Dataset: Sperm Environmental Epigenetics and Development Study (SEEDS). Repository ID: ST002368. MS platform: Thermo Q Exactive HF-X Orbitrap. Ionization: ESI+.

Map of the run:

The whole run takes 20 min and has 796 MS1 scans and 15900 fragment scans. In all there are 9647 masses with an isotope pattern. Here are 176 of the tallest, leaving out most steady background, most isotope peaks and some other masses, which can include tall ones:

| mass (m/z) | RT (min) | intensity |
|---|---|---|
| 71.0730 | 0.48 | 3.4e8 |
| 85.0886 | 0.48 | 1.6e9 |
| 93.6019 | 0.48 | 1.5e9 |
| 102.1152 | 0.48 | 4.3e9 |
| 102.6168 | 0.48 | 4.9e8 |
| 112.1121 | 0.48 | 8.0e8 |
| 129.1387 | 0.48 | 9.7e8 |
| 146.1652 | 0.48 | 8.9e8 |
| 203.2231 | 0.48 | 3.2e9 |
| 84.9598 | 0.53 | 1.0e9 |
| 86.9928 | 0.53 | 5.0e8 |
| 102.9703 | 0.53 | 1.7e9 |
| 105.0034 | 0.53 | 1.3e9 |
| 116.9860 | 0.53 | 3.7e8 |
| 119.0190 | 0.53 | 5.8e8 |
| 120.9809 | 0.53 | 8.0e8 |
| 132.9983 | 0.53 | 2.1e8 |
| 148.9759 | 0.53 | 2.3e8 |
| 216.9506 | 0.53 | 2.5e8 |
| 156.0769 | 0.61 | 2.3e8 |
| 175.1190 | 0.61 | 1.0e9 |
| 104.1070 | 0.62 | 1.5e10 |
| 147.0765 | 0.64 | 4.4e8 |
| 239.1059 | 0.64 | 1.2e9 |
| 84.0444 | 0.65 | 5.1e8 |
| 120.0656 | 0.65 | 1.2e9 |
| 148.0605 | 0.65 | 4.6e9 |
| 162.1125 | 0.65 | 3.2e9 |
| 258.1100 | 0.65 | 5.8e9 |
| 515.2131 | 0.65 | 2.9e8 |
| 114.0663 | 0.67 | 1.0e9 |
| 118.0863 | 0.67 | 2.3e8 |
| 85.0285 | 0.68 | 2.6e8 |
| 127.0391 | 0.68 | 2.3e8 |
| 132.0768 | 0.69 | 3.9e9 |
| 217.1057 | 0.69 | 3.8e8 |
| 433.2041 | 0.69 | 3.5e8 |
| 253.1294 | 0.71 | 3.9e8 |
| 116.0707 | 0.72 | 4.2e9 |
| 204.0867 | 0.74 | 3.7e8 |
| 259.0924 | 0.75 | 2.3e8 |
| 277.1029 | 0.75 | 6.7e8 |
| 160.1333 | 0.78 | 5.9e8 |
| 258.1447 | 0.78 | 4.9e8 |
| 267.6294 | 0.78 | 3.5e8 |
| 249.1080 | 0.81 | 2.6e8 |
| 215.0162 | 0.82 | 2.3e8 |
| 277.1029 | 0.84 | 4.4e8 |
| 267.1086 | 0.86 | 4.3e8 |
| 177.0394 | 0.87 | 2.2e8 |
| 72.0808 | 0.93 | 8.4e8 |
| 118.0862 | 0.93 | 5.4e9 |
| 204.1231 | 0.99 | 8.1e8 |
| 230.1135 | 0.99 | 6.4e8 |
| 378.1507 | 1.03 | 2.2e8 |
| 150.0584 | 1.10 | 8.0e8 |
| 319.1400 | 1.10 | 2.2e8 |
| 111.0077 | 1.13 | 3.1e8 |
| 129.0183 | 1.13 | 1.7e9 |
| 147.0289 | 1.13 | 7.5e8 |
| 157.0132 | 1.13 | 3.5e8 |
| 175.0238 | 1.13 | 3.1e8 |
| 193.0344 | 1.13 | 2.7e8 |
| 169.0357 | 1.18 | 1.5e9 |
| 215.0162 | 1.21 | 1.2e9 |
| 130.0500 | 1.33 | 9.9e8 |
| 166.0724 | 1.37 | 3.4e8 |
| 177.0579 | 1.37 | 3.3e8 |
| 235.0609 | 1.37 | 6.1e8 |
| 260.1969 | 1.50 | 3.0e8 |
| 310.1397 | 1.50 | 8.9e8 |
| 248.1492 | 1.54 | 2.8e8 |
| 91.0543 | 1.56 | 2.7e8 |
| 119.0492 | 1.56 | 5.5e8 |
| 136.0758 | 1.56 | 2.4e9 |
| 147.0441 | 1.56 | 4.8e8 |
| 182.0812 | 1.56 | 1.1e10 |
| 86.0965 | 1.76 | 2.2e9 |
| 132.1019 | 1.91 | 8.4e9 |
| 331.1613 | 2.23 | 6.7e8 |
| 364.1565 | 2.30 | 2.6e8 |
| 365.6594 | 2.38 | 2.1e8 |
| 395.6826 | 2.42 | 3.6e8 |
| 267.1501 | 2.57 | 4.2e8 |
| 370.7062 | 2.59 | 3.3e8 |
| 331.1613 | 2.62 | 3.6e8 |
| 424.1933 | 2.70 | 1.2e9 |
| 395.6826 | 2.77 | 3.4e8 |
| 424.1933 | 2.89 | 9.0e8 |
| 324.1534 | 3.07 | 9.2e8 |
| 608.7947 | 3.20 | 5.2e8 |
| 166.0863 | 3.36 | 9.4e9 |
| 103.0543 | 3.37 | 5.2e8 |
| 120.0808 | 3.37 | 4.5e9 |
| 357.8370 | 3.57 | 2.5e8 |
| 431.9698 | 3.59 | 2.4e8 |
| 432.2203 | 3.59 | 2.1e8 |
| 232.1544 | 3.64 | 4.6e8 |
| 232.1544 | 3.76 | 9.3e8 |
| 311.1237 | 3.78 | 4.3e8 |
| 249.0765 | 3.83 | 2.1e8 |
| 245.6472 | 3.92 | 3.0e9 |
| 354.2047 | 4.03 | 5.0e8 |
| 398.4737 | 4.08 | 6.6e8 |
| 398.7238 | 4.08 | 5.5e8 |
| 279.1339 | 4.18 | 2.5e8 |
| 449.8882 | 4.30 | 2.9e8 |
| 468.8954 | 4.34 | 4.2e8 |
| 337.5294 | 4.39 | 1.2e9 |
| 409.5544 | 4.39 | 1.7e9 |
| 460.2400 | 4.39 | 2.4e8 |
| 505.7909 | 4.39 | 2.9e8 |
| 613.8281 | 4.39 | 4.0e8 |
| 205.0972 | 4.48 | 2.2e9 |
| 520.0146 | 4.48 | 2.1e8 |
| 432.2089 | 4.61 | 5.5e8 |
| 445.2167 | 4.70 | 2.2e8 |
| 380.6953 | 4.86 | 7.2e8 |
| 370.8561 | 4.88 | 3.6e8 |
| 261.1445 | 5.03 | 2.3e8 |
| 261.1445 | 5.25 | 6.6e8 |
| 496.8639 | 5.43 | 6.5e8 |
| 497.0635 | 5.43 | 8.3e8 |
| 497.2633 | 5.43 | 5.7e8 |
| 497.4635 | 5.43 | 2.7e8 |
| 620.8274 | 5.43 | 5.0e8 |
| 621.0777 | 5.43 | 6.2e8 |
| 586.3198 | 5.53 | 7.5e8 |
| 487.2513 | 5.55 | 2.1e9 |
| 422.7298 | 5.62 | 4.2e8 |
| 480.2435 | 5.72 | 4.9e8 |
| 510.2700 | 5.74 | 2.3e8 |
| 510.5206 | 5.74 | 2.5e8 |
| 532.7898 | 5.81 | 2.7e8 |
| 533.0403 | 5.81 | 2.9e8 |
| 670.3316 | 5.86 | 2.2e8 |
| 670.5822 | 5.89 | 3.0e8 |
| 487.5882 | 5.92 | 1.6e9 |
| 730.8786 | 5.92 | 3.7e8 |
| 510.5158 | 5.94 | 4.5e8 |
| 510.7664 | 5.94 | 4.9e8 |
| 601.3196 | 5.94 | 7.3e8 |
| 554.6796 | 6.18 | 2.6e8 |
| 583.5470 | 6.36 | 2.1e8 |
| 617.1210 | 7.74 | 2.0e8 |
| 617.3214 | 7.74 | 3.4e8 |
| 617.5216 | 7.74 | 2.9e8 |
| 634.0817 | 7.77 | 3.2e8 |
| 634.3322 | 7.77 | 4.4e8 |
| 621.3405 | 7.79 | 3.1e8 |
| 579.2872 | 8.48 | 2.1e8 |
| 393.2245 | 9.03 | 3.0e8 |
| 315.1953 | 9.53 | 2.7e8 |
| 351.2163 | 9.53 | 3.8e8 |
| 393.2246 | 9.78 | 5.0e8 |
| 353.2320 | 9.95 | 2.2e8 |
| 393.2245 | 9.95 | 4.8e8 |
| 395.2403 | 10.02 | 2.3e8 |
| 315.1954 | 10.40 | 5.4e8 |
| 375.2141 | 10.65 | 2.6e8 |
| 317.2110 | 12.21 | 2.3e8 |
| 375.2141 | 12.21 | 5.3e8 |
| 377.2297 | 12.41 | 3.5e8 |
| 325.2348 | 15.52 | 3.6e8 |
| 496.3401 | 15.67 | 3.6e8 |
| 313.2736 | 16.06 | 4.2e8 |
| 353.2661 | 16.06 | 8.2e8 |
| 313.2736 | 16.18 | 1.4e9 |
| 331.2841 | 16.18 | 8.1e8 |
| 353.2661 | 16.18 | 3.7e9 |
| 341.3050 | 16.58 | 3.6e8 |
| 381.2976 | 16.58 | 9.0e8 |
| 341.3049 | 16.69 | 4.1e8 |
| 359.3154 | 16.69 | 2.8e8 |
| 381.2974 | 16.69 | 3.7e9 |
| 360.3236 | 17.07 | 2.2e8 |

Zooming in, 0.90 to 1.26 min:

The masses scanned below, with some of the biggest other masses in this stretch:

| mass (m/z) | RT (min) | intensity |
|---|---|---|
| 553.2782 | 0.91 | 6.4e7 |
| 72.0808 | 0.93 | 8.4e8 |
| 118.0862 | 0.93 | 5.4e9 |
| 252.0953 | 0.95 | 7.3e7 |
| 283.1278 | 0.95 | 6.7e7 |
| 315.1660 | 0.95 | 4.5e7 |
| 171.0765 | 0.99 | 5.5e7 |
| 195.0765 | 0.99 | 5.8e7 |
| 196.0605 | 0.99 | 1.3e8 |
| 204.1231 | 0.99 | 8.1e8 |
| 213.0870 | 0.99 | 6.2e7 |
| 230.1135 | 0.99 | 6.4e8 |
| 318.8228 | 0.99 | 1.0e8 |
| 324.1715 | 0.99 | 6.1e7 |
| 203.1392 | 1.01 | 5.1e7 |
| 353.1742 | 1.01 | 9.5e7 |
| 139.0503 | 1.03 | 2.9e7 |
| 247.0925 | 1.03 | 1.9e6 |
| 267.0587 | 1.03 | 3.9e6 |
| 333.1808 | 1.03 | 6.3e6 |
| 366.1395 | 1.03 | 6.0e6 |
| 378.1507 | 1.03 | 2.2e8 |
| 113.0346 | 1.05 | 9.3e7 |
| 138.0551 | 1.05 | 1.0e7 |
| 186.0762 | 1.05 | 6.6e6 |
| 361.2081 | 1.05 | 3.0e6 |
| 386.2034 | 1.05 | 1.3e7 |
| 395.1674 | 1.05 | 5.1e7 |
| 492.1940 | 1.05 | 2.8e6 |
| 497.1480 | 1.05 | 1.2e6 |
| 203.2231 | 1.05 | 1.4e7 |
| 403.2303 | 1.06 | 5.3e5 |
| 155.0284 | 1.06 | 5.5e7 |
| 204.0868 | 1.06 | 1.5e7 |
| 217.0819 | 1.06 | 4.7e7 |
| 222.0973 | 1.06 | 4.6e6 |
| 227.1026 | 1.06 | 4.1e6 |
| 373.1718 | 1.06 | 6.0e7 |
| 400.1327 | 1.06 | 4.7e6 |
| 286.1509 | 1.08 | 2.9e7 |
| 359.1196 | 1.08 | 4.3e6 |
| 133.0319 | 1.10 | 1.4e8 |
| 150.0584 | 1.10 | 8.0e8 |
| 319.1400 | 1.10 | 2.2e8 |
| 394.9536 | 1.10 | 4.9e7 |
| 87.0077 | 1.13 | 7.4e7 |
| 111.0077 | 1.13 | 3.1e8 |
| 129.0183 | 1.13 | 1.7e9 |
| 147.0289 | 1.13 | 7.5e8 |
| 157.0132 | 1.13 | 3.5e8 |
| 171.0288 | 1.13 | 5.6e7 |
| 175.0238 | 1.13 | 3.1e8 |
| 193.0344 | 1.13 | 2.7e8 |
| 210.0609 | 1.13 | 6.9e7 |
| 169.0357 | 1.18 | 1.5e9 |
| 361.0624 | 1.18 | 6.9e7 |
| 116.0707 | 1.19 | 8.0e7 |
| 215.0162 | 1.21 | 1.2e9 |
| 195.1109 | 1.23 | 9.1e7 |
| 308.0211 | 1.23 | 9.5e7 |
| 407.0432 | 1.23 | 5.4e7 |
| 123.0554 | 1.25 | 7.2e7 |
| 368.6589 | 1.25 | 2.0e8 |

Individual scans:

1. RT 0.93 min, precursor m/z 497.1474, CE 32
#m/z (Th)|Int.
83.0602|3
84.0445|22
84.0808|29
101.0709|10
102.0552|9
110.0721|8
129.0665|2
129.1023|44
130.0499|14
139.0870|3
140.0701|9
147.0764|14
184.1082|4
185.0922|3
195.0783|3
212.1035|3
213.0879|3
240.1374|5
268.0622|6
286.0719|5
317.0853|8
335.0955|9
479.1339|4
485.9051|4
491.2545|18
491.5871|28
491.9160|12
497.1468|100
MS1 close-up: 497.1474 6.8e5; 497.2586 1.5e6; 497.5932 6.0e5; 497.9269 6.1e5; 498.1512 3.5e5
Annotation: By mass alone: 147.0764 C5H11N2O3+, 139.0870 C7H11N2O+, 130.0499 C5H8NO3+, 129.1023 C6H13N2O+, 129.0665 C5H9N2O2+, 102.0552 C4H8NO2+, 101.0709 C4H9N2O+, 84.0808 C5H10N+, 84.0445 C4H6NO+, 83.0602 C4H7N2+. The spectrum may be mixed.

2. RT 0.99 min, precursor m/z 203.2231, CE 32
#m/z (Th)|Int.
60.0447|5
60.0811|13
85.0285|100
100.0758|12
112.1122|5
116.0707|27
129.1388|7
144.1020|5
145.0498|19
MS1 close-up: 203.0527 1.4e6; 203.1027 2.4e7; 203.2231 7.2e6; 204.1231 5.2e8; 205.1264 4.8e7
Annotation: Ion formula C10H27N4+; adduct and structure open. Some main peaks are unassigned, so the spectrum may be mixed. The spectrum may be mixed.

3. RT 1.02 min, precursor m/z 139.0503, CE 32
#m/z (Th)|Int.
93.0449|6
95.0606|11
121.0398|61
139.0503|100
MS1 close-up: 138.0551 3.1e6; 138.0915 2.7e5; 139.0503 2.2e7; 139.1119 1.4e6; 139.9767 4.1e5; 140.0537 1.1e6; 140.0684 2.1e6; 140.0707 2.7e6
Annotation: Urocanic acid, C6H6N2O2, [M+H]+, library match (level 2). SMILES O=C(O)C=Cc1cnc[nH]1.
Fragment ions:
  139.0503 precursor
  121.0398 C6H5N2O+ (loss of H2O)
  95.0606 C5H7N2+ (loss of CO2)
  93.0449 C5H5N2+ (loss of CH2O2)

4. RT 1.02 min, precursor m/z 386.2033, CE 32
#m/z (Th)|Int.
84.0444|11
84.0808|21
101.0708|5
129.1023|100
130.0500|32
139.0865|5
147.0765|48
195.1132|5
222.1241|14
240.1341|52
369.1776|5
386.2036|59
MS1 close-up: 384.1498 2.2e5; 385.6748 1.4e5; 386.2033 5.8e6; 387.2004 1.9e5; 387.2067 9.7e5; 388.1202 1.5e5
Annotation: Ion formula C16H28N5O6+; adduct and structure open. (p = 1.00).
Fragment ions:
  386.2036 precursor
  369.1776 C16H25N4O6+ (loss of NH3)
  240.1341 C11H18N3O3+ (loss of C5H10N2O3)
  222.1241 C11H16N3O2+ (loss of C5H12N2O4)
  195.1132 C10H15N2O2+ (loss of C6H13N3O4)
  147.0765 C5H11N2O3+
  139.0865 C7H11N2O+
  130.0500 C5H8NO3+
  129.1023 C6H13N2O+
  101.0708 C4H9N2O+
  84.0808 C5H10N+
  84.0444 C4H6NO+

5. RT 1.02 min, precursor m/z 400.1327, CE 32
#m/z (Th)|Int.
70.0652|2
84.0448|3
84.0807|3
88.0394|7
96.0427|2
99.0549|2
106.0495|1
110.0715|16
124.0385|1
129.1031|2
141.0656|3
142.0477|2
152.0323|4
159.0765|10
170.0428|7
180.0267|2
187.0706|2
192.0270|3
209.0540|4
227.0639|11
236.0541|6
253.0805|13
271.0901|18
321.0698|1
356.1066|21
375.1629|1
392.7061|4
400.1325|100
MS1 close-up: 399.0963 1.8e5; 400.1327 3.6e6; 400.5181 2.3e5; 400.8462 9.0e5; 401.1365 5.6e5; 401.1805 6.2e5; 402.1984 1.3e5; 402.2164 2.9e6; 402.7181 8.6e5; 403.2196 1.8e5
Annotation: Likely formula C14H23N3O9 ([M+Na]+, ion C14H23N3NaO9+). (p = 0.99).
Fragment ions:
  400.1325 precursor
  356.1066 C12H19N3NaO8+ (loss of C2H4O)
  271.0901 C9H16N2NaO6+ (loss of C5H7NO3)
  253.0805 C9H14N2NaO5+ (loss of C5H9NO4)
  236.0541 C9H11NNaO5+ (loss of C5H12N2O4)
  227.0639 C7H12N2NaO5+ (loss of C7H11NO4)
  209.0540 C7H10N2NaO4+ (loss of C7H13NO5)
  192.0270 C7H7NNaO4+
  187.0706 C7H11N2O4+
  180.0267 C6H7NNaO4+
  170.0428 C5H9NNaO4+
  159.0765 C6H11N2O3+
  152.0323 C5H7NNaO3+
  142.0477 C4H9NNaO3+
  141.0656 C6H9N2O2+
  129.1031 C6H13N2O+
  124.0385 C6H6NO2+
  110.0715 C5H8N3+
  106.0495 C3H8NO3+
  99.0549 C4H7N2O+
  96.0427 C3H7NNaO+
  88.0394 C3H6NO2+
  84.0807 C5H10N+
  84.0448 C4H6NO+
  70.0652 C4H8N+
Chance of each structure for C14H23N3O9 [M+Na]+:
  Thr-Glu-Glu, CC(O)C(N)C(=O)NC(CCC(=O)O)C(=O)NC(CCC(=O)O)C(=O)O (44%)
  not listed (56%)

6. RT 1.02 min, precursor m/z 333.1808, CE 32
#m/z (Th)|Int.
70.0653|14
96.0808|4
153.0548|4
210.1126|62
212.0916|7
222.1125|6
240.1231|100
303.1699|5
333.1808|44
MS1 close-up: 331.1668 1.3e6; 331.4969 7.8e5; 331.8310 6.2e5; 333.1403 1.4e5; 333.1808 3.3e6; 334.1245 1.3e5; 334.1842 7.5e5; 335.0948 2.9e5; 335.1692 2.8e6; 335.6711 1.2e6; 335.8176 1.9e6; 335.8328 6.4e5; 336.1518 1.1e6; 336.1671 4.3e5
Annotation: Ion formula C18H25N2O4+; adduct and structure open. A better scan would help confirm this. (p = 0.92).
Fragment ions:
  333.1808 precursor
  303.1699 C17H23N2O3+ (loss of CH2O)
  240.1231 C12H18NO4+ (loss of C6H7N)
  222.1125 C12H16NO3+ (loss of C6H9NO)
  212.0916 C10H14NO4+ (loss of C8H11N)
  210.1126 C11H16NO3+ (loss of C7H9NO)
  153.0548 C8H9O3+ (loss of C10H16N2O)
  96.0808 C6H10N+
  70.0653 C4H8N+

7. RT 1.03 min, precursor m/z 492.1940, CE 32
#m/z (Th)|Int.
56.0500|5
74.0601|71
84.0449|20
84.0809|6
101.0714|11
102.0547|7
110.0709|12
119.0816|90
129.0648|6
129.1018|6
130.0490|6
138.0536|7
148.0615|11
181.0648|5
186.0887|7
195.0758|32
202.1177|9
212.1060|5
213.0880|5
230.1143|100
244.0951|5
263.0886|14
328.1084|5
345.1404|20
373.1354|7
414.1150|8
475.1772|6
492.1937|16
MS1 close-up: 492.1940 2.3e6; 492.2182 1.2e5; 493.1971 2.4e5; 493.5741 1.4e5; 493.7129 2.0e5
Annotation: Tentative composition C18H30N5O11+. (p = 0.53).
Fragment ions:
  492.1937 precursor
  414.1150 C16H20N3O10+
  373.1354 C14H21N4O8+ (loss of C4H9NO3)
  263.0886 C9H15N2O7+
  230.1143 C9H16N3O4+
  213.0880 C9H13N2O4+
  195.0758 C9H11N2O3+
  181.0648 C13H9O+
  129.1018 C6H13N2O+
  119.0816 C4H11N2O2+
  110.0709 C5H8N3+
  102.0547 C4H8NO2+
  101.0714 C4H9N2O+
  84.0809 C5H10N+
  84.0449 C4H6NO+
  74.0601 C3H8NO+
  56.0500 C3H6N+

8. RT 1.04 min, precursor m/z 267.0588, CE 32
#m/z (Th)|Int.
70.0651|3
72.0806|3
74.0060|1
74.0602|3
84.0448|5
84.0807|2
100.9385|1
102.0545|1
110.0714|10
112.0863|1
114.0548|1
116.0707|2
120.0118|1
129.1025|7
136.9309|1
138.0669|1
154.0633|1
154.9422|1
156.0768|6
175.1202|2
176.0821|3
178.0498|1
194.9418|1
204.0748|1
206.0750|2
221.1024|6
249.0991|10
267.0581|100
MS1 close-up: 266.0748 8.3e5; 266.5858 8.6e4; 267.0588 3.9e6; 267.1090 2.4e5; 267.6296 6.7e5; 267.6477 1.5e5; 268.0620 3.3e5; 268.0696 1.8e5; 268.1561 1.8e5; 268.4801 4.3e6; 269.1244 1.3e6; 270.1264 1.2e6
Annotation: Tentative composition C9H12N2NaO6+. Another ion of the same compound would help confirm this.

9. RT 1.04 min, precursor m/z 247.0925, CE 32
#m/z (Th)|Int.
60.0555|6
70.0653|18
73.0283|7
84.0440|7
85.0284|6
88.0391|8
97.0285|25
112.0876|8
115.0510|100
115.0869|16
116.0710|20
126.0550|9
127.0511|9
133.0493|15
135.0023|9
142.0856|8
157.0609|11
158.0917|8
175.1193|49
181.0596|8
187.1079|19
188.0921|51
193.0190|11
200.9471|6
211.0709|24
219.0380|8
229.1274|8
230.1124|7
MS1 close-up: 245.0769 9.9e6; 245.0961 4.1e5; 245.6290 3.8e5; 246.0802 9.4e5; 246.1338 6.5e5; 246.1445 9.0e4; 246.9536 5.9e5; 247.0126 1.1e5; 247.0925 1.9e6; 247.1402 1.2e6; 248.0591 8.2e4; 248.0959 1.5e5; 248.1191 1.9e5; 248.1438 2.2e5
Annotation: Tentatively 5,6-Dihydrouridine, O=C1CCN(C2OC(CO)C(O)C2O)C(=O)N1 (C9H14N2O6, [M+H]+). (p = 0.55).
Fragment ions:
  211.0709 C9H11N2O4+ (loss of 2 H2O)
  188.0921 C8H14NO4+ (loss of CHNO2)
  157.0609 C6H9N2O3+ (loss of C3H6O3)
  142.0856 C7H12NO2+ (loss of C2H3NO4)
  133.0493 C5H9O4+ (loss of C4H6N2O2)
  127.0511 C5H7N2O2+ (loss of C4H8O4)
  126.0550 C6H8NO2+ (loss of C3H7NO4)
  116.0710 C5H10NO2+ (loss of C4H5NO4)
  115.0869 C5H11N2O+ (loss of C4H4O5)
  115.0510 C4H7N2O2+ (loss of C5H8O4)
  97.0285 C5H5O2+ (loss of C4H10N2O4)
  88.0391 C3H6NO2+ (loss of C6H9NO4)
  85.0284 C4H5O2+ (loss of C5H10N2O4)
  84.0440 C4H6NO+ (loss of C5H9NO5)
  73.0283 C3H5O2+ (loss of C6H10N2O4)
  70.0653 C4H8N+ (loss of C5H7NO6)
Chance of each structure for C9H14N2O6 [M+H]+:
  5,6-Dihydrouridine, O=C1CCN(C2OC(CO)C(O)C2O)C(=O)N1 (55%)
  not listed (45%)

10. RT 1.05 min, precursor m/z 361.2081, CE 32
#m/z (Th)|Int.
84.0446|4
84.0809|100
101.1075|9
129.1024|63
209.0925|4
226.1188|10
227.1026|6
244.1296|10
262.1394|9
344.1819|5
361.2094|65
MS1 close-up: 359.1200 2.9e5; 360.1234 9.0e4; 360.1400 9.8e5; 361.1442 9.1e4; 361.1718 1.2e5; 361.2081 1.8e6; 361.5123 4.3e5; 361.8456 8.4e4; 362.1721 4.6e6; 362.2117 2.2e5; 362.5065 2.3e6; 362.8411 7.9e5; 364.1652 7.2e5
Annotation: Likely formula C15H28N4O6 ([M+H]+, ion C15H29N4O6+). (p = 0.94).
Fragment ions:
  361.2094 precursor
  344.1819 C15H26N3O6+ (loss of NH3)
  262.1394 C10H20N3O5+ (loss of C5H9NO)
  244.1296 C10H18N3O4+ (loss of C5H11NO2)
  227.1026 C10H15N2O4+ (loss of C5H14N2O2)
  226.1188 C10H16N3O3+ (loss of C5H13NO3)
  129.1024 C6H13N2O+
  101.1075 C5H13N2+
  84.0809 C5H10N+
  84.0446 C4H6NO+
Chance of each structure for C15H28N4O6 [M+H]+:
  Lys-Val-Asp, CC(C)C(NC(=O)C(N)CCCCN)C(=O)NC(CC(=O)O)C(=O)O (49%)
  not listed (51%)

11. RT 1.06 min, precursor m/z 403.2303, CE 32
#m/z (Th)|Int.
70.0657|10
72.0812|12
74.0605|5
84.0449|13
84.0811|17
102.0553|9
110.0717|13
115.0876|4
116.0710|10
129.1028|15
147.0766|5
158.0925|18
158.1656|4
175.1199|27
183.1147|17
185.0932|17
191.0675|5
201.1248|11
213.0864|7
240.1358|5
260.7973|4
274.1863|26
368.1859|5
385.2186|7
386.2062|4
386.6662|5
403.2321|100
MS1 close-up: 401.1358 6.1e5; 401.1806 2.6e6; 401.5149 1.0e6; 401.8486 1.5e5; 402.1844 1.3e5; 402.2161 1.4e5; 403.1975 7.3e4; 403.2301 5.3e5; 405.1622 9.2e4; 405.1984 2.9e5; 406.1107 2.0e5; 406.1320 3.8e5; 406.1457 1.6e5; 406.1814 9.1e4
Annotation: Tentative composition C16H31N6O6+. (p = 0.79).
Fragment ions:
  403.2321 precursor
  385.2186 C16H29N6O5+ (loss of H2O)
  213.0864 C9H13N2O4+ (loss of C7H18N4O2)
  191.0675 C7H7N6O+
  185.0932 C8H13N2O3+
  175.1199 C6H15N4O2+
  158.1656 C8H20N3+
  158.0925 C6H12N3O2+
  147.0766 C5H11N2O3+
  129.1028 C6H13N2O+
  116.0710 C5H10NO2+
  115.0876 C5H11N2O+
  110.0717 C5H8N3+
  102.0553 C4H8NO2+
  84.0811 C5H10N+
  84.0449 C4H6NO+
  74.0605 C3H8NO+
  72.0812 C4H10N+
  70.0657 C4H8N+
Chance of each structure for C16H30N6O6 [M+H]+:
  glutamylvalylarginine, CC(C)C(NC(=O)C(N)CCC(=O)O)C(=O)NC(CCCN=C(N)N)C(=O)O (21%)
  Asp-Ile-Arg, CCC(C)C(NC(=O)C(N)CC(=O)O)C(=O)NC(CCCN=C(N)N)C(=O)O (7%)
  Val-Glu-Arg, CC(C)C(N)C(=O)NC(CCC(=O)O)C(=O)NC(CCCN=C(N)N)C(=O)O (7%)
  not listed (65%)

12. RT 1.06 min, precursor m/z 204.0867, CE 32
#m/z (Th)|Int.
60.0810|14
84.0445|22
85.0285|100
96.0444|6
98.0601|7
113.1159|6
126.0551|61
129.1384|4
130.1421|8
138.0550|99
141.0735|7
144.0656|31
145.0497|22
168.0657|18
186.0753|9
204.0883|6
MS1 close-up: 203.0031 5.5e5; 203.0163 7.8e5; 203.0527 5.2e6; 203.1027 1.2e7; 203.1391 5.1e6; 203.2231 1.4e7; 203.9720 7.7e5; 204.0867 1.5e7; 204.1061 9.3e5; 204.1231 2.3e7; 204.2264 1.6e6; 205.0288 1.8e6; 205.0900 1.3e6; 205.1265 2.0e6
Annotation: Tentatively N-acetylglucosamine, CC(=O)NC1C(O)OC(CO)C(O)C1O (C8H15NO6, [M+H-H2O]+). (p = 0.56) The spectrum may be mixed.
Fragment ions:
  204.0883 precursor
  186.0753 C8H12NO4+ (loss of H2O)
  168.0657 C8H10NO3+ (loss of 2 H2O)
  145.0497 C6H9O4+ (loss of C2H5NO)
  144.0656 C6H10NO3+ (loss of C2H4O2)
  138.0550 C7H8NO2+
  126.0551 C6H8NO2+ (loss of C2H6O3)
  98.0601 C5H8NO+ (loss of C3H6O4)
  96.0444 C5H6NO+ (loss of C3H8O4)
  85.0285 C4H5O2+ (loss of C4H9NO3)
  84.0445 C4H6NO+ (loss of C4H8O4)
  60.0810 C3H10N+ (loss of C5H4O5)
Chance of each structure:
  N-acetylglucosamine, CC(=O)NC1C(O)OC(CO)C(O)C1O as [M+H-H2O]+ (56%)
  N-Acetyl-glucopyranosylamine, CC(=O)NC1OC(CO)C(O)C(O)C1O as [M+H-H2O]+ (9%)
  CC1=NC2C(O1)OC(CO)C(O)C2O as [M+H]+ (3%)
  not listed (32%)

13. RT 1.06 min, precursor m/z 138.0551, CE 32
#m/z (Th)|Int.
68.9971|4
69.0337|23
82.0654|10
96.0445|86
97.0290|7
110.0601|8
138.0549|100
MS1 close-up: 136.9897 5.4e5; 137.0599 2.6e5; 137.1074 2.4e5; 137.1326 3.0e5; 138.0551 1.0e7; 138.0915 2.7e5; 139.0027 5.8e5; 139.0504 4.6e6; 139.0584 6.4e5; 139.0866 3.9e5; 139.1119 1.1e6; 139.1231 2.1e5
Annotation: Ion formula C7H8NO2+; adduct and structure open. May be an in-source fragment. (p = 1.00).
Fragment ions:
  138.0549 precursor
  110.0601 C6H8NO+ (loss of CO)
  97.0290 C5H5O2+ (loss of C2H3N)
  96.0445 C5H6NO+ (loss of C2H2O)
  82.0654 C5H8N+ (loss of C2O2)
  69.0337 C4H5O+ (loss of C3H3NO)
  68.9971 C3HO2+ (loss of C4H7N)

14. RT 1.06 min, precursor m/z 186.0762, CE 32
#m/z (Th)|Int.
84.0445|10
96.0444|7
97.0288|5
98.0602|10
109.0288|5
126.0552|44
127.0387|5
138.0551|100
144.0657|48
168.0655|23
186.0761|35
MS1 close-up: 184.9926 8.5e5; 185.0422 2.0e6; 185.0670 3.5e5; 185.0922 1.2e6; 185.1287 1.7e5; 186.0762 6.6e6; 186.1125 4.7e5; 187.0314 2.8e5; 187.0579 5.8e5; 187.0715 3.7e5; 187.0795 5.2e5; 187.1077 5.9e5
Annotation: Elutes with scan 12, and together they fit one molecule, C8H15NO6, as [M+H-H2O]+ there and [M+H-2H2O]+ here. The ion is then C8H12NO4+.
Fragment ions:
  186.0761 precursor
  168.0655 C8H10NO3+ (loss of H2O)
  144.0657 C6H10NO3+ (loss of C2H2O)
  138.0551 C7H8NO2+ (loss of CH4O2)
  127.0387 C6H7O3+ (loss of C2H5NO)
  126.0552 C6H8NO2+ (loss of C2H4O2)
  109.0288 C6H5O2+ (loss of C2H7NO2)
  98.0602 C5H8NO+ (loss of C3H4O3)
  97.0288 C5H5O2+ (loss of C3H7NO2)
  96.0444 C5H6NO+ (loss of C3H6O3)
  84.0445 C4H6NO+ (loss of C4H6O3)

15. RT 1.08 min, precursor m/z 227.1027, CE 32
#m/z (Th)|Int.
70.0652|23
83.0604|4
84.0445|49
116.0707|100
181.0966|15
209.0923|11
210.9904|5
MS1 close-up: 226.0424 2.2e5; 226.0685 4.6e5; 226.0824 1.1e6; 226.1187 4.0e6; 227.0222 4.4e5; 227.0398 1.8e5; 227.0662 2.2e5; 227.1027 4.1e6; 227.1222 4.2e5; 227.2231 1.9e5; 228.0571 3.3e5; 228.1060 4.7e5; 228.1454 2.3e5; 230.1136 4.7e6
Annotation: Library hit: PyroGlu-Pro; C10H14N2O4; [M+H]+; OC(=O)C1CCCN1C(=O)C1CCC(=O)N1. Regioisomers cannot be ruled out by MS2.
Fragment ions:
  209.0923 C10H13N2O3+ (loss of H2O)
  181.0966 C9H13N2O2+ (loss of CH2O2)
  116.0707 C5H10NO2+ (loss of C5H5NO2)
  84.0445 C4H6NO+ (loss of C6H9NO3)
  70.0652 C4H8N+ pyrrolinium (proline/pyrrolidine immonium)

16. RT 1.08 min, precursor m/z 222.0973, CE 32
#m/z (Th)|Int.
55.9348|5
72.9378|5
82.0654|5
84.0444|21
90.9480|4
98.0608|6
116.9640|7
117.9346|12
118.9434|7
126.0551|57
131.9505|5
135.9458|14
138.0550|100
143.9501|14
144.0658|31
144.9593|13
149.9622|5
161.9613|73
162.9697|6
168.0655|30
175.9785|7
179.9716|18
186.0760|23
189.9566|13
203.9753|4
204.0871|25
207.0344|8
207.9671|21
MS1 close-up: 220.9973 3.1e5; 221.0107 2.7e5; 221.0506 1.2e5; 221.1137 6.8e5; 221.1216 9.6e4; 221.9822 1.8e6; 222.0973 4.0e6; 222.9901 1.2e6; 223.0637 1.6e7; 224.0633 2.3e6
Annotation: Comes out with scan 12, and the two masses fit one molecule, C8H15NO6, as [M+H-H2O]+ there and [M+H]+ here. That would make the ion C8H16NO6+.
Fragment ions:
  204.0871 C8H14NO5+ (loss of H2O)
  186.0760 C8H12NO4+ (loss of 2 H2O)
  168.0655 C8H10NO3+ (loss of 3 H2O)
  144.0658 C6H10NO3+ (loss of C2H6O3)
  138.0550 C7H8NO2+
  126.0551 C6H8NO2+
  98.0608 C5H8NO+ (loss of C3H8O5)
  84.0444 C4H6NO+ (loss of C4H10O5)
  82.0654 C5H8N+ (loss of C3H8O6)
Chance of each structure for C8H15NO6 [M+H]+:
  N-acetylglucosamine, CC(=O)NC1C(O)OC(CO)C(O)C1O (10%)
  N-Acetyl-D-Mannosamine, CC(=O)NC(C=O)C(O)C(O)C(O)CO (9%)
  not listed (81%)

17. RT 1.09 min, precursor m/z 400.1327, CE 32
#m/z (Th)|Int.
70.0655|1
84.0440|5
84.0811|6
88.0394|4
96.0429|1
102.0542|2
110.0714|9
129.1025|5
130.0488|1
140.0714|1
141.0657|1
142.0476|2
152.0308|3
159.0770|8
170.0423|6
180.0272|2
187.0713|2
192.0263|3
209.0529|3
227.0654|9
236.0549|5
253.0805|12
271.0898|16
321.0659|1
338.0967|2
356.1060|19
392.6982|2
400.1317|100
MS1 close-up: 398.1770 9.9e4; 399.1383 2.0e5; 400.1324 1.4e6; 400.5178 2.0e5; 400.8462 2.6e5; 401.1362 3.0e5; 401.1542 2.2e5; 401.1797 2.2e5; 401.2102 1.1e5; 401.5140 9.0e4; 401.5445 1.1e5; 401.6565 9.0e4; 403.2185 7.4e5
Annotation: Likely formula C14H23N3O9 ([M+Na]+, ion C14H23N3NaO9+). (p = 0.99).
Fragment ions:
  400.1317 precursor
  356.1060 C12H19N3NaO8+ (loss of C2H4O)
  338.0967 C12H17N3NaO7+ (loss of C2H6O2)
  271.0898 C9H16N2NaO6+ (loss of C5H7NO3)
  253.0805 C9H14N2NaO5+ (loss of C5H9NO4)
  236.0549 C11H10NO5+
  209.0529 C7H10N2NaO4+ (loss of C7H13NO5)
  192.0263 C7H7NNaO4+
  187.0713 C7H11N2O4+
  180.0272 C6H7NNaO4+
  170.0423 C5H9NNaO4+
  159.0770 C6H11N2O3+
  142.0476 C4H9NNaO3+
  141.0657 C6H9N2O2+
  140.0714 C7H10NO2+
  129.1025 C6H13N2O+
  110.0714 C5H8N3+
  102.0542 C4H8NO2+
  96.0429 C3H7NNaO+
  88.0394 C3H6NO2+
  84.0811 C5H10N+
  84.0440 C4H6NO+
  70.0655 C4H8N+
Chance of each structure for C14H23N3O9 [M+Na]+:
  Thr-Glu-Glu, CC(O)C(N)C(=O)NC(CCC(=O)O)C(=O)NC(CCC(=O)O)C(=O)O (44%)
  not listed (56%)

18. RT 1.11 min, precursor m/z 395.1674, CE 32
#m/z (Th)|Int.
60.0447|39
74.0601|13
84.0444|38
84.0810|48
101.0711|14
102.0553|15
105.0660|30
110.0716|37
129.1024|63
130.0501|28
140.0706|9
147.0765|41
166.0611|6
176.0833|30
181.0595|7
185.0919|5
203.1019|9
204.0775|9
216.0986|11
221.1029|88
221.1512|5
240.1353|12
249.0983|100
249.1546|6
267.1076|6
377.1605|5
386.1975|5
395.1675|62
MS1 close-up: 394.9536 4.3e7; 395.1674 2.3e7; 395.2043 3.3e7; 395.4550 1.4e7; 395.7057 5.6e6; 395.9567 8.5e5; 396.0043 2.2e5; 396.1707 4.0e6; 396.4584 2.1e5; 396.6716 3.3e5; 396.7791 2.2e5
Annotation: Likely formula C16H22N6O6 ([M+H]+, ion C16H23N6O6+). (p = 0.89) The spectrum may be mixed.
Fragment ions:
  395.1675 precursor
  249.0983 C11H13N4O3+ (loss of C5H10N2O3)
  240.1353 C11H18N3O3+ (loss of C5H5N3O3)
  221.1512 C10H17N6+ (loss of C6H6O6)
  216.0986 C8H14N3O4+ (loss of C8H9N3O2)
  204.0775 C10H10N3O2+ (loss of C6H13N3O4)
  185.0919 C8H13N2O3+
  176.0833 C11H12O2+•
  166.0611 C7H8N3O2+
  147.0765 C5H11N2O3+
  140.0706 C7H10NO2+
  130.0501 C5H8NO3+
  129.1024 C6H13N2O+
  110.0716 C5H8N3+
  105.0660 C3H9N2O2+
  102.0553 C4H8NO2+
  101.0711 C4H9N2O+
  84.0810 C5H10N+
  84.0444 C4H6NO+
  74.0601 C3H8NO+
  60.0447 C2H6NO+
Chance of each structure for C16H22N6O6 [M+H]+:
  NC(=O)CCC(NC(=O)C(Cc1cnc[nH]1)NC(=O)C1CCC(=O)N1)C(=O)O (in silico) (20%)
  not listed (80%)

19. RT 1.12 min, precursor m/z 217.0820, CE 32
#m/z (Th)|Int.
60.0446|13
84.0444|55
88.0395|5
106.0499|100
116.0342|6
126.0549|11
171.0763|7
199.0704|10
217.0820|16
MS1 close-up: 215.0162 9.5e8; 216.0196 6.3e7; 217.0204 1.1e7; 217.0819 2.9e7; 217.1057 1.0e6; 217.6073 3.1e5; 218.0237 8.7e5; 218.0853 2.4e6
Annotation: Ion formula C8H13N2O5+; adduct and structure open. (p = 1.00).
Fragment ions:
  217.0820 precursor
  171.0763 C7H11N2O3+ (loss of CH2O2)
  126.0549 C6H8NO2+ (loss of C2H5NO3)
  116.0342 C4H6NO3+ (loss of C4H7NO2)
  106.0499 C3H8NO3+ (loss of C5H5NO2)
  88.0395 C3H6NO2+ (loss of C5H7NO3)
  84.0444 C4H6NO+ (loss of C4H7NO4)
  60.0446 C2H6NO+ (loss of C6H7NO4)

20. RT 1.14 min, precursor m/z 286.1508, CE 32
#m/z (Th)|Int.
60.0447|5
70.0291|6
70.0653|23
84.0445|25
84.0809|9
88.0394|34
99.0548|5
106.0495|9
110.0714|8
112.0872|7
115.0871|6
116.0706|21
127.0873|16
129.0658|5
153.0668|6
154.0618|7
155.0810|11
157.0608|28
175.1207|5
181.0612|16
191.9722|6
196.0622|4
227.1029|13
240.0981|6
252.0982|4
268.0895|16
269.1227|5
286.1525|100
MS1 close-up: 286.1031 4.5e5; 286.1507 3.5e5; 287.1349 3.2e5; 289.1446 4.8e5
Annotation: Likely formula C11H19N5O4 ([M+H]+, ion C11H20N5O4+). A better scan would help confirm this. (p = 0.79) The spectrum may be mixed.
Fragment ions:
  286.1525 precursor
  240.0981 C10H14N3O4+ (loss of CH6N2)
  227.1029 C10H15N2O4+ (loss of CH5N3)
  181.0612 C8H9N2O3+ (loss of C3H11N3O)
  157.0608 C6H9N2O3+ (loss of C5H11N3O)
  155.0810 C7H11N2O2+ (loss of C4H9N3O2)
  154.0618 C6H8N3O2+ (loss of C5H12N2O2)
  153.0668 C7H9N2O2+ (loss of C4H11N3O2)
  129.0658 C5H9N2O2+ (loss of C6H11N3O2)
  127.0873 C6H11N2O+ (loss of C5H9N3O3)
  116.0706 C5H10NO2+ (loss of C6H10N4O2)
  115.0871 C5H11N2O+ (loss of C6H9N3O3)
  112.0872 C5H10N3+ (loss of C6H10N2O4)
  110.0714 C5H8N3+ (loss of C6H12N2O4)
  106.0495 C3H8NO3+ (loss of C8H12N4O)
  99.0548 C4H7N2O+ (loss of C7H13N3O3)
  88.0394 C3H6NO2+ (loss of C8H14N4O2)
  84.0809 C5H10N+
  84.0445 C4H6NO+
  70.0653 C4H8N+
  70.0291 C3H4NO+
  60.0447 C2H6NO+
Chance of each structure for C11H19N5O4 [M+H]+:
  NC(N)=NCCCC(NC(=O)C1CCC(=O)N1)C(=O)O (16%)
  not listed (84%)

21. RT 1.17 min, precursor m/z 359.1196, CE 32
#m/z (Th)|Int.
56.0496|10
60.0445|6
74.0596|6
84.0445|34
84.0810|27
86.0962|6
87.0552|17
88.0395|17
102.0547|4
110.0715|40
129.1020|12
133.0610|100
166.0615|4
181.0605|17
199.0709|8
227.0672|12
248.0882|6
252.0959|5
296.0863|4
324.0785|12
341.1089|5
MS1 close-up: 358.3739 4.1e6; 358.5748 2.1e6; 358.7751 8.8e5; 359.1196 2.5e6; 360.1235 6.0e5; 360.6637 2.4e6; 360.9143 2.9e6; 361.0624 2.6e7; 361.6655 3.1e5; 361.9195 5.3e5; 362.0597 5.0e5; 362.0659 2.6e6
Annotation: Likely formula C13H18N4O8 ([M+H]+, ion C13H19N4O8+). (p = 0.98).
Fragment ions:
  341.1089 C13H17N4O7+ (loss of H2O)
  248.0882 C8H14N3O6+ (loss of C5H5NO2)
  227.0672 C9H11N2O5+ (loss of C4H8N2O3)
  199.0709 C8H11N2O4+ (loss of C5H8N2O4)
  181.0605 C8H9N2O3+ (loss of C5H10N2O5)
  166.0615 C7H8N3O2+ (loss of C6H11NO6)
  133.0610 C4H9N2O3+
  129.1020 C6H13N2O+
  110.0715 C5H8N3+
  102.0547 C4H8NO2+
  88.0395 C3H6NO2+
  87.0552 C3H7N2O+
  86.0962 C5H12N+
  84.0810 C5H10N+
  84.0445 C4H6NO+
  74.0596 C3H8NO+
  60.0445 C2H6NO+
  56.0496 C3H6N+
Chance of each structure for C13H18N4O8 [M+H]+:
  NC(=O)CC(NC(=O)C(CC(=O)O)NC(=O)C1CCC(=O)N1)C(=O)O (in silico) (19%)
  not listed (81%)

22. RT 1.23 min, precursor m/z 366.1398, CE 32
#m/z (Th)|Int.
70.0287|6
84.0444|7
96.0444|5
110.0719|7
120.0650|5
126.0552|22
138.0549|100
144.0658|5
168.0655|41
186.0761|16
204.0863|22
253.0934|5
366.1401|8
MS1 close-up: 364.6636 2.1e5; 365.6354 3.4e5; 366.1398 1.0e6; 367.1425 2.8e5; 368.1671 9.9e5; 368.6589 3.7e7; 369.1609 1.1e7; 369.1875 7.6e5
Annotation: Tentatively Gal.beta.1-4GlcNAc, CC(=O)NC1C(O)OC(CO)C(OC2OC(CO)C(O)C(O)C2O)C1O or a related isomer (C14H25NO11, [M+H-H2O]+). (p = 0.65). Likely class: Organooxygen compounds.
Fragment ions:
  366.1401 precursor
  204.0863 C8H14NO5+ (loss of C6H10O5)
  186.0761 C8H12NO4+ (loss of C6H12O6)
  168.0655 C8H10NO3+ (loss of C6H14O7)
  144.0658 C6H10NO3+
  138.0549 C7H8NO2+
  126.0552 C6H8NO2+
  120.0650 C4H10NO3+
  96.0444 C5H6NO+
  84.0444 C4H6NO+
  70.0287 C3H4NO+

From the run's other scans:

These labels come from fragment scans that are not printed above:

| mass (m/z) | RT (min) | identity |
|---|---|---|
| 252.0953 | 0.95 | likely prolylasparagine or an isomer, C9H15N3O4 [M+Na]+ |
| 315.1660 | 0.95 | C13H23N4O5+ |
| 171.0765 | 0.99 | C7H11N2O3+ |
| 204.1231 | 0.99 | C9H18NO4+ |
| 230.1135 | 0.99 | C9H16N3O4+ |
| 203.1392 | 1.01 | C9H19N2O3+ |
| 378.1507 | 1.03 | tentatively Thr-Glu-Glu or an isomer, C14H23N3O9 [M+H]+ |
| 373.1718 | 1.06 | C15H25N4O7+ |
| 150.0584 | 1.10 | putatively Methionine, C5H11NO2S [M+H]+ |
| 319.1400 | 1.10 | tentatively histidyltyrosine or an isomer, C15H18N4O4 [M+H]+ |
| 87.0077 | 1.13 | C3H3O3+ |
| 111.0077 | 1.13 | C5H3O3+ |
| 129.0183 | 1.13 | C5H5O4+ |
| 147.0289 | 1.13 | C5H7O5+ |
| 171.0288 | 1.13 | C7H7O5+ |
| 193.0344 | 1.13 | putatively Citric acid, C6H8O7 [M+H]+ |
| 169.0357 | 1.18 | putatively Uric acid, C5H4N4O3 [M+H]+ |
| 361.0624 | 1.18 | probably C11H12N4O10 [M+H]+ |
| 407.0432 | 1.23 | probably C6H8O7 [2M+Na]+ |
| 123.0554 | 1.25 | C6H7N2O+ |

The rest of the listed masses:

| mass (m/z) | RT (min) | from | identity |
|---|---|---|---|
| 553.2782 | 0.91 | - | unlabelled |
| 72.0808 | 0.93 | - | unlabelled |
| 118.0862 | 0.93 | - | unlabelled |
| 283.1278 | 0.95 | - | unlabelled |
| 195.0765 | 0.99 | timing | probably [M+H-H2O]+ of the molecule that gives 230.1135 (C9H12N2O4) |
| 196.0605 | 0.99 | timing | probably [M+H-NH3]+ of the molecule that gives 230.1135 (C9H12N2O4) |
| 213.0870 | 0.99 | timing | probably [M+H]+ of the molecule that gives 230.1135 (C9H12N2O4) |
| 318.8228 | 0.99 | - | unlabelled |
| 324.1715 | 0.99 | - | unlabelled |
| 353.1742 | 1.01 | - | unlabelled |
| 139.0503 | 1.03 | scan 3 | putatively Urocanic acid, C6H6N2O2 [M+H]+ |
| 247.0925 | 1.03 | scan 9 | tentatively 5,6-Dihydrouridine, C9H14N2O6 [M+H]+ |
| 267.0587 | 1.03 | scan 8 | tentatively C9H12N2NaO6+ |
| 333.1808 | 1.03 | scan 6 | probably C18H25N2O4+ |
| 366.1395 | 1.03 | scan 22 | tentatively Gal.beta.1-4GlcNAc or an isomer, C14H25NO11 [M+H-H2O]+ |
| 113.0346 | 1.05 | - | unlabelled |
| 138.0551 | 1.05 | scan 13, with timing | C7H8NO2+, probably an in-source fragment of the molecule that gives 366.1395 (tentatively Gal.beta.1-4GlcNAc or an isomer) |
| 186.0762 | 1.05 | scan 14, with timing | probably [M+H-2H2O]+ of the molecule that gives 204.0868 (tentatively N-acetylglucosamine) |
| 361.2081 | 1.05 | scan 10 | probably C15H28N4O6 [M+H]+ |
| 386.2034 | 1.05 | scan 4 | C16H28N5O6+ |
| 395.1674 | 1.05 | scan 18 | probably C16H22N6O6 [M+H]+ (the spectrum may be mixed) |
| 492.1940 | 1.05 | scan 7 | tentatively C18H30N5O11+ |
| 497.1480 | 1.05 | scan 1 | unlabelled |
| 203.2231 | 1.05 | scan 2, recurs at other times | probably C10H27N4+ (the spectrum may be mixed) (perhaps background, or a peak's tail) |
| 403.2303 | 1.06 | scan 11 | tentatively C16H31N6O6+ |
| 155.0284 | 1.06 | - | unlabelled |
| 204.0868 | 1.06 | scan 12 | tentatively N-acetylglucosamine, C8H15NO6 [M+H-H2O]+ (the spectrum may be mixed) |
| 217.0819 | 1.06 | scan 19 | C8H13N2O5+ |
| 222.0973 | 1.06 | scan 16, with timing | probably [M+H]+ of the molecule that gives 204.0868 (tentatively N-acetylglucosamine) |
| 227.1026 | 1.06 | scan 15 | putatively PyroGlu-Pro, C10H14N2O4 [M+H]+ |
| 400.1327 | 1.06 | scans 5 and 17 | probably C14H23N3O9 [M+Na]+ |
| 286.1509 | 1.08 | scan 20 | probably C11H19N5O4 [M+H]+ (the spectrum may be mixed) |
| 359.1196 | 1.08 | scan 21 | probably C13H18N4O8 [M+H]+ |
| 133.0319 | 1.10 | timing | probably [M+H-NH3]+ of the molecule that gives 150.0584 (putatively Methionine) |
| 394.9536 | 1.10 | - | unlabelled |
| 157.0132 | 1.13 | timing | probably [M+H-2H2O]+ of the molecule that gives 193.0344 (putatively Citric acid) |
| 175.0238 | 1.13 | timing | probably [M+H-H2O]+ of the molecule that gives 193.0344 (putatively Citric acid) |
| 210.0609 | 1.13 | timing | probably [M+NH4]+ of the molecule that gives 193.0344 (putatively Citric acid) |
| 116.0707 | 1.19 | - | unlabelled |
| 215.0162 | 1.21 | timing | probably [M+Na]+ of the molecule that gives 407.0432 (C6H8O7) |
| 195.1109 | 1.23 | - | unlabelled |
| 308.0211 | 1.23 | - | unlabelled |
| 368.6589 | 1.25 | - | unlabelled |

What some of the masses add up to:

- At 0.99 min, 4 masses probably come from one molecule, C9H12N2O4: 230.1135 [M+NH4]+, 213.0870 [M+H]+, 195.0765 [M+H-H2O]+ and 196.0605 [M+H-NH3]+.
- At 1.03 min, 2 masses probably come from one molecule, tentatively Gal.beta.1-4GlcNAc or an isomer (C14H25NO11): 366.1395 [M+H-H2O]+ and 138.0551 fragment.
- At 1.06 min, 3 masses probably come from one molecule, tentatively N-acetylglucosamine (C8H15NO6): 204.0868 [M+H-H2O]+, 222.0973 [M+H]+ and 186.0762 [M+H-2H2O]+.
- At 1.10 min, 2 masses probably come from one molecule, putatively Methionine (C5H11NO2S): 150.0584 [M+H]+ and 133.0319 [M+H-NH3]+.
- At 1.13 min, 4 masses probably come from one molecule, putatively Citric acid (C6H8O7): 193.0344 [M+H]+, 210.0609 [M+NH4]+, 175.0238 [M+H-H2O]+ and 157.0132 [M+H-2H2O]+.
- At 1.23 min, 2 masses probably come from one molecule, C6H8O7: 407.0432 [2M+Na]+ and 215.0162 [M+Na]+.